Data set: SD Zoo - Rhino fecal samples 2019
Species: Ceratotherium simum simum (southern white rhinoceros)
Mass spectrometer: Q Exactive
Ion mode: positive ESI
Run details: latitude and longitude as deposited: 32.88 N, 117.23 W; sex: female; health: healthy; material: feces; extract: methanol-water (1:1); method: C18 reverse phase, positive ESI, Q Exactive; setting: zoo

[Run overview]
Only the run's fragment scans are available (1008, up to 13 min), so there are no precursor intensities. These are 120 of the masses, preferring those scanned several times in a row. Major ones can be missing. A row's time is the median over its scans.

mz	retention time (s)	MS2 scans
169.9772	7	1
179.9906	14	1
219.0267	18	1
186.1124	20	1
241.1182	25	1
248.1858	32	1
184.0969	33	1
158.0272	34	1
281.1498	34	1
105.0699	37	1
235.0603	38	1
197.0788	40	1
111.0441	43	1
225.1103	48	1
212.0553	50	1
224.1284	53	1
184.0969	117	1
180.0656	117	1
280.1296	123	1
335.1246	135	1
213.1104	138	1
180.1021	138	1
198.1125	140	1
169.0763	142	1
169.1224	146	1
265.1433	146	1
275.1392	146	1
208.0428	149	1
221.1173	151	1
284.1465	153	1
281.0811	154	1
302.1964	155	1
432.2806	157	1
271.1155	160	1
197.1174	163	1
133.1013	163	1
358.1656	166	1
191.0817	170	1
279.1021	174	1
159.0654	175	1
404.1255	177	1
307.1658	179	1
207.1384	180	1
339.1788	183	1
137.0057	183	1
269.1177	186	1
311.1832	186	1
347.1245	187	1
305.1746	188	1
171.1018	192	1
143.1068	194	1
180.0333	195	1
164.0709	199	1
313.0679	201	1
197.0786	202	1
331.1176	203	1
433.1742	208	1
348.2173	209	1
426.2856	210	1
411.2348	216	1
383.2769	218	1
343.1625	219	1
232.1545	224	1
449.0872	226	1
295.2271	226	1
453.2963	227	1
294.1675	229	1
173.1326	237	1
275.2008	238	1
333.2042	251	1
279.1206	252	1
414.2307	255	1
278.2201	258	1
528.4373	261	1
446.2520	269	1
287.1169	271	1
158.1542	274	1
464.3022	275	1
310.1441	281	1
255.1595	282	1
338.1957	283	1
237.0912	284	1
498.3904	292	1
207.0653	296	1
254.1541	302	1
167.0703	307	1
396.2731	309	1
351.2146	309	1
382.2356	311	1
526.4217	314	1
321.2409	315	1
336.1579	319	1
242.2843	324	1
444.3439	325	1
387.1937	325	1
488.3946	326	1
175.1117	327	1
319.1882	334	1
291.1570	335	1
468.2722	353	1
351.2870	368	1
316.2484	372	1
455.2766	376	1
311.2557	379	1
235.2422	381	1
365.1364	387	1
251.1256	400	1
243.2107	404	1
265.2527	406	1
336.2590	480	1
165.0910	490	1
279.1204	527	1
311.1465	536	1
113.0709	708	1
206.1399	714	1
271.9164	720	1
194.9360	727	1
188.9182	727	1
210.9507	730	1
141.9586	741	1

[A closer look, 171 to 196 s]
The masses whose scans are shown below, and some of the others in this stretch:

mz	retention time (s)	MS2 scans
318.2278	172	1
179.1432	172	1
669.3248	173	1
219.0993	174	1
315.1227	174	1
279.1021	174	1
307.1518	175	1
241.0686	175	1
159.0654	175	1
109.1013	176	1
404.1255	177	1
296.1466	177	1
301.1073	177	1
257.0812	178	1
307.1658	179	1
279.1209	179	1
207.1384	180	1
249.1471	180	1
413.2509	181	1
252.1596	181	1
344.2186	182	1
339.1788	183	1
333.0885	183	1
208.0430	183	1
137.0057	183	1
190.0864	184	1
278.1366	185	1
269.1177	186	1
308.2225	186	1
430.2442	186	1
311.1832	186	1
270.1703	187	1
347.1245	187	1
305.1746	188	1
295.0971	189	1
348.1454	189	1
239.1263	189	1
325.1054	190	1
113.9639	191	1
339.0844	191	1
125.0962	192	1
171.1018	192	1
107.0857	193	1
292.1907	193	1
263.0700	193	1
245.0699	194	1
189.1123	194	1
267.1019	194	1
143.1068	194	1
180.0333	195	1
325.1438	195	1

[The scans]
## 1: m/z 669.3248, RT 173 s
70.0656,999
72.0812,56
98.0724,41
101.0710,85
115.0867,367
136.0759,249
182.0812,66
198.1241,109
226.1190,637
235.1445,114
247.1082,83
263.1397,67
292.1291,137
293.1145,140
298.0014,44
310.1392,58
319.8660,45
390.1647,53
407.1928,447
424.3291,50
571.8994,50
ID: Likely formula C33H44N6O9 ([M+H]+, ion C33H45N6O9+). Estimated probability 0.99.
Ranked candidates for C33H44N6O9 [M+H]+:
CC(C)C(N)C(=O)NC(Cc1ccc(O)cc1)C(=O)N1CCCC1C(=O)NC(CCC(N)=O)C(=O)NC(Cc1ccc(O)cc1)C(=O)O (in silico) (20%)
something else (80%)
Fragment ions:
m/z 70.0656 C4H8N+
m/z 72.0812 C4H10N+
m/z 101.0710 C4H9N2O+
m/z 115.0867 C5H11N2O+
m/z 136.0759 C8H10NO+
m/z 182.0812 C9H12NO3+
m/z 198.1241 C9H16N3O2+
m/z 226.1190 C10H16N3O3+
m/z 235.1445 C13H19N2O2+
m/z 247.1082 C13H15N2O3+
m/z 263.1397 C14H19N2O3+
m/z 292.1291 C14H18N3O4+
m/z 293.1145 C15H13N6O+
m/z 310.1392 C14H20N3O5+
m/z 407.1928 C19H27N4O6+

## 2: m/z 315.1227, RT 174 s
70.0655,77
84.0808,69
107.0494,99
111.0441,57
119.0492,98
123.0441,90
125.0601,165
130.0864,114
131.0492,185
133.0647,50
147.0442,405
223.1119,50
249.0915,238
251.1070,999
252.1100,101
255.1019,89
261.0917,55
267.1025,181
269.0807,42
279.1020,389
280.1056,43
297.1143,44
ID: Likely formula C18H18O5 ([M+H]+, ion C18H19O5+). Estimated probability 0.83.
Fragment ions:
m/z 107.0494 C7H7O+
m/z 111.0441 C6H7O2+
m/z 119.0492 C8H7O+
m/z 123.0441 C7H7O2+
m/z 125.0601 C7H9O2+
m/z 131.0492 C9H7O+
m/z 133.0647 C9H9O+
m/z 147.0442 C9H7O2+
m/z 223.1119 C16H15O+
m/z 249.0915 C17H13O2+
m/z 251.1070 C17H15O2+
m/z 255.1019 C16H15O3+
m/z 261.0917 C18H13O2+
m/z 267.1025 C17H15O3+
m/z 269.0807 C16H13O4+
m/z 279.1020 C18H15O3+

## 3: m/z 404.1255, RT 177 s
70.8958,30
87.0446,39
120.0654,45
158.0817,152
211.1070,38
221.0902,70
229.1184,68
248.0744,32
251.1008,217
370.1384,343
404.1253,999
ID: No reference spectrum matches. Formula candidates: C17H23N3NaO5S+ 0.13. Mass differences fit H2S to 370.1384. Fragments with one fitting formula: 158.0817 C7H12NO3+, 120.0654 C4H10NO3+, 87.0446 C4H7O2+.

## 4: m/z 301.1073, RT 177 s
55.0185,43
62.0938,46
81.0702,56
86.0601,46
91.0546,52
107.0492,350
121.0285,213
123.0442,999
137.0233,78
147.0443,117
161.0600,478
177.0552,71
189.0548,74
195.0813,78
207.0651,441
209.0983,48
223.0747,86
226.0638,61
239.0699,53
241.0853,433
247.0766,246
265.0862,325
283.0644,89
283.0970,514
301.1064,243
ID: Likely formula C17H16O5 ([M+H]+, ion C17H17O5+). Estimated probability 0.90.
Fragment ions:
m/z 55.0185 C3H3O+
m/z 81.0702 C6H9+
m/z 91.0546 C7H7+
m/z 107.0492 C7H7O+
m/z 121.0285 C7H5O2+
m/z 123.0442 C7H7O2+
m/z 137.0233 C7H5O3+
m/z 147.0443 C9H7O2+
m/z 161.0600 C10H9O2+
m/z 177.0552 C10H9O3+
m/z 189.0548 C11H9O3+
m/z 195.0813 C14H11O+
m/z 207.0651 C11H11O4+
m/z 223.0747 C15H11O2+
m/z 239.0699 C15H11O3+
m/z 241.0853 C15H13O3+
m/z 247.0766 C17H11O2+
m/z 265.0862 C17H13O3+
m/z 283.0970 C17H15O4+
m/z 301.1064 C17H17O5+ precursor

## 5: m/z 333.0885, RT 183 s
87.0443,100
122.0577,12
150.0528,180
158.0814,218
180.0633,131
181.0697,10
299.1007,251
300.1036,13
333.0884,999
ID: Best ion formula, uncertain: C14H18N2NaO4S+. Estimated probability 0.68.
Fragment ions:
m/z 87.0443 C4H7O2+
m/z 122.0577 C5H9NNaO+
m/z 150.0528 C6H9NNaO2+
m/z 158.0814 C7H12NO3+
m/z 180.0633 C7H11NNaO3+
m/z 299.1007 C14H16N2NaO4+
m/z 333.0884 C14H18N2NaO4S+ precursor

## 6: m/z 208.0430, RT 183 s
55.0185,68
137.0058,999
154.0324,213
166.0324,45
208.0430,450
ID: Best ion formula, uncertain: C10H10NO2S+. Estimated probability 0.63.
Fragment ions:
m/z 55.0185 C3H3O+
m/z 137.0058 C7H5OS+
m/z 154.0324 C7H8NOS+
m/z 166.0324 C8H8NOS+
m/z 208.0430 C10H10NO2S+ precursor

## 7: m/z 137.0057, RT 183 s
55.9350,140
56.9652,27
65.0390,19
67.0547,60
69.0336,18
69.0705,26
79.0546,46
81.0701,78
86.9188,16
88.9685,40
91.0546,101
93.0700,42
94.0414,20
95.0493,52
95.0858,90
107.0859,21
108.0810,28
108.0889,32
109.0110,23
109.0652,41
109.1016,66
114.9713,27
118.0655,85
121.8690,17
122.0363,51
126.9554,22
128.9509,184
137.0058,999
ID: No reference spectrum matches. Formula: undetermined. Mass differences fit CO to 109.0110. Fragments with one fitting formula: 65.0390 C5H5+.

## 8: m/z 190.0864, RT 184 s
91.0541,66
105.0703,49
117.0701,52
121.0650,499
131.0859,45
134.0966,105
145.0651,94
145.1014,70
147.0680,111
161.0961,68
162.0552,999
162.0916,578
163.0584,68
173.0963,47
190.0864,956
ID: Best ion formula, uncertain: C11H12NO2+. Estimated probability 0.70.
Fragment ions:
m/z 91.0541 C7H7+
m/z 105.0703 C8H9+
m/z 117.0701 C9H9+
m/z 121.0650 C8H9O+
m/z 131.0859 C10H11+
m/z 134.0966 C9H12N+
m/z 145.0651 C10H9O+
m/z 147.0680 C9H9NO+•
m/z 162.0552 C9H8NO2+
m/z 162.0916 C10H12NO+
m/z 190.0864 C11H12NO2+ precursor

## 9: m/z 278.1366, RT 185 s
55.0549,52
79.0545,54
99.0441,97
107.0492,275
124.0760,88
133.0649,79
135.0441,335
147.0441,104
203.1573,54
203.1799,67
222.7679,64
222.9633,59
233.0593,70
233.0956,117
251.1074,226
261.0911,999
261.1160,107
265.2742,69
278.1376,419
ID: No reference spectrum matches. Formula: undetermined. Fragments with one fitting formula: 124.0760 C7H10NO+, 107.0492 C7H7O+, 99.0441 C5H7O2+, 79.0545 C6H7+.

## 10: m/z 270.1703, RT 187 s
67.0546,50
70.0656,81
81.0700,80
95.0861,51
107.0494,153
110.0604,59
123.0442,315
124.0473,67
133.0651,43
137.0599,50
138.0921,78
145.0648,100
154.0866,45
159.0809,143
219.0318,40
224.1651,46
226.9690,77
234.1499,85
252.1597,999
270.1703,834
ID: Likely formula C14H23NO4 ([M+H]+, ion C14H24NO4+). Estimated probability 0.84.
Fragment ions:
m/z 67.0546 C5H7+
m/z 70.0656 C4H8N+
m/z 81.0700 C6H9+
m/z 95.0861 C7H11+
m/z 107.0494 C7H7O+
m/z 110.0604 C6H8NO+
m/z 123.0442 C7H7O2+
m/z 133.0651 C9H9O+
m/z 137.0599 C8H9O2+
m/z 138.0921 C8H12NO+
m/z 145.0648 C10H9O+
m/z 154.0866 C8H12NO2+
m/z 159.0809 C11H11O+
m/z 224.1651 C13H22NO2+
m/z 234.1499 C14H20NO2+
m/z 252.1597 C14H22NO3+
m/z 270.1703 C14H24NO4+ precursor

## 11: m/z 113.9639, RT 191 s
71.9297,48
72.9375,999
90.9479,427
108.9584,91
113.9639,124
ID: Probably not a sample metabolite as such: iron adduct ion, FeC2H4NO+. Estimated probability 0.97.

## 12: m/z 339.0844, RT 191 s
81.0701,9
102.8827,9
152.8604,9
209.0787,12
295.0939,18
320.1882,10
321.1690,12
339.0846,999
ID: Best ion formula, uncertain: C17H16NaO6+.

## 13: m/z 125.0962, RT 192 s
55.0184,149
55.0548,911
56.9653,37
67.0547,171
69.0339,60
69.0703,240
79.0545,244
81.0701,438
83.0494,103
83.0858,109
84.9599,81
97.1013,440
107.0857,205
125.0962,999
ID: Likely formula C8H12O ([M+H]+, ion C8H13O+). Estimated probability 0.79.
Fragment ions:
m/z 55.0184 C3H3O+
m/z 55.0548 C4H7+
m/z 67.0547 C5H7+
m/z 69.0339 C4H5O+
m/z 69.0703 C5H9+
m/z 79.0545 C6H7+
m/z 81.0701 C6H9+
m/z 83.0494 C5H7O+
m/z 83.0858 C6H11+
m/z 97.1013 C7H13+
m/z 107.0857 C8H11+
m/z 125.0962 C8H13O+ precursor

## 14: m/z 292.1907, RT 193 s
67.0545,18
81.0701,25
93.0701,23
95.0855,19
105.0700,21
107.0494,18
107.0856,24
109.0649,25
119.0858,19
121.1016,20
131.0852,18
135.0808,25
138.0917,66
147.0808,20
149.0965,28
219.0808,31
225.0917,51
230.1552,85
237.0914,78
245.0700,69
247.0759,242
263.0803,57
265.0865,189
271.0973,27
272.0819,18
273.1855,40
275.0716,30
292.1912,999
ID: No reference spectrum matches. Formula: undetermined. Fragments with one fitting formula: 149.0965 C10H13O+, 138.0917 C8H12NO+, 135.0808 C9H11O+, 131.0852 C10H11+, 121.1016 C9H13+, 119.0858 C9H11+, 109.0649 C7H9O+, 107.0856 C8H11+, 107.0494 C7H7O+, 105.0700 C8H9+, 95.0855 C7H11+, 93.0701 C7H9+, 81.0701 C6H9+, 67.0545 C5H7+.

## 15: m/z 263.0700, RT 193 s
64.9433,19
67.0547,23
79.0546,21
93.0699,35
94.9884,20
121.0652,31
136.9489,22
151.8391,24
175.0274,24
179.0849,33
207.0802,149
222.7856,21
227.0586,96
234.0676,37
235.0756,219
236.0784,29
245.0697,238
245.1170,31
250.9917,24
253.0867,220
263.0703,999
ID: Best ion formula, uncertain: C17H11O3+. This scan alone may not settle the call.

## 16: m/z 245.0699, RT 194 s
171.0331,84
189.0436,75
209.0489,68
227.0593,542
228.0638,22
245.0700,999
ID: Reads as metal adduct ion. Estimated probability 0.92.

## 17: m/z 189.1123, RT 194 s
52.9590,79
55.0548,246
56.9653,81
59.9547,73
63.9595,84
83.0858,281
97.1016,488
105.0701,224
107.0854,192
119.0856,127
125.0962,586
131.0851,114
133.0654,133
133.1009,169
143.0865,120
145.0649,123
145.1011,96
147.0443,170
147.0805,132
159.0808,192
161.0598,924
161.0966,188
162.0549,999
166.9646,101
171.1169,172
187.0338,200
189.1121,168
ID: Likely formula C9H16O4 ([M+H]+, ion C9H17O4+).

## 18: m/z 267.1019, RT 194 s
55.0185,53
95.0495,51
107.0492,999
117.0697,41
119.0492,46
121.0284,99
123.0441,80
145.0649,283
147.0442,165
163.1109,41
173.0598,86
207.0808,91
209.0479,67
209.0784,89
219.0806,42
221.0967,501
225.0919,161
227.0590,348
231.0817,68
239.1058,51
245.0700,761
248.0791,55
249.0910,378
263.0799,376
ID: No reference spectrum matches. Formula: undetermined. Mass differences fit H2O to 249.0910, C2H2O to 225.0919, CH2O2 to 221.0967. Fragments with one fitting formula: 123.0441 C7H7O2+, 107.0492 C7H7O+, 95.0495 C6H7O+.

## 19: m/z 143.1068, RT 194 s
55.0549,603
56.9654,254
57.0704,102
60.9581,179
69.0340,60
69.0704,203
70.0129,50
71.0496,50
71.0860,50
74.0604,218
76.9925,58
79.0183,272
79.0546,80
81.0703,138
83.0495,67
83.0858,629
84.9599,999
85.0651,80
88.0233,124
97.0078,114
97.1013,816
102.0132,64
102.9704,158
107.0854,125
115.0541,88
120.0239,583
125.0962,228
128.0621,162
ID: Likely formula C8H14O2 ([M+H]+, ion C8H15O2+).

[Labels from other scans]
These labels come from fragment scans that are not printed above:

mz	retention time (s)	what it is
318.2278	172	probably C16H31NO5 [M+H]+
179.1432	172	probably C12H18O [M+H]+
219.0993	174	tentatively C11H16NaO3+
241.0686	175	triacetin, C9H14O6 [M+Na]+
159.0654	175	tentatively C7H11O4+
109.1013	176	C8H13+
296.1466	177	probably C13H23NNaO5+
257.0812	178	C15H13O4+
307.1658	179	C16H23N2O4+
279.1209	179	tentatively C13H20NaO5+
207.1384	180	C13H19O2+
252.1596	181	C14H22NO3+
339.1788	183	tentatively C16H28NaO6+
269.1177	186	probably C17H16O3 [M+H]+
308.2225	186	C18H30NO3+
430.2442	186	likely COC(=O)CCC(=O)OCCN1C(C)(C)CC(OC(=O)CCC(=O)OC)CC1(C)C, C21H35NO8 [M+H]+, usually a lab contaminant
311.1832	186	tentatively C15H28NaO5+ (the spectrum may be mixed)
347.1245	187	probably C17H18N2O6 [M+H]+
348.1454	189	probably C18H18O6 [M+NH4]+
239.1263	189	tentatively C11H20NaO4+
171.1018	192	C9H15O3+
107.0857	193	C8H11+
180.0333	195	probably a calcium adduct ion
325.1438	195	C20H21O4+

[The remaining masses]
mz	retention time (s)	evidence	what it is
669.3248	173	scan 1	probably C33H44N6O9 [M+H]+
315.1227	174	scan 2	probably C18H18O5 [M+H]+
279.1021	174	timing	probably [M+H-2H2O]+ of the molecule that gives 315.1227 (C18H18O5)
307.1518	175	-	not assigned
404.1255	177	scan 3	not assigned
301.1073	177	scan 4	probably C17H16O5 [M+H]+
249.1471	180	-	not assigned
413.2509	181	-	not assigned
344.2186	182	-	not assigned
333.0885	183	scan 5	tentatively C14H18N2NaO4S+
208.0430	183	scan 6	tentatively C10H10NO2S+
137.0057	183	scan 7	not assigned
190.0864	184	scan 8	tentatively C11H12NO2+
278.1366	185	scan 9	not assigned
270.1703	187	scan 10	probably C14H23NO4 [M+H]+
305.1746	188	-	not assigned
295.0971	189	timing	probably [M+H-2H2O]+ of the molecule that gives 348.1454 (C18H18O6)
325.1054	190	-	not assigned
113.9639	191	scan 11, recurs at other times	probably an iron adduct ion (perhaps background, or a peak's tail)
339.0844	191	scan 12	tentatively C17H16NaO6+
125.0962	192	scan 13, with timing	probably [M+H-H2O]+ of the molecule that gives 143.1068 (C8H14O2)
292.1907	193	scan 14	not assigned
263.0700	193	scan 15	tentatively C17H11O3+
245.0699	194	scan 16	probably a metal adduct ion
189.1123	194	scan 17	probably C9H16O4 [M+H]+
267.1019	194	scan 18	not assigned
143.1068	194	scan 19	probably C8H14O2 [M+H]+

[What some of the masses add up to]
- At 174 s, 2 masses probably come from one molecule, C18H18O5: 315.1227 [M+H]+ and 279.1021 [M+H-2H2O]+.
- At 189 s, 2 masses probably come from one molecule, C18H18O6: 348.1454 [M+NH4]+ and 295.0971 [M+H-2H2O]+.
- At 194 s, 2 masses probably come from one molecule, C8H14O2: 143.1068 [M+H]+ and 125.0962 [M+H-H2O]+.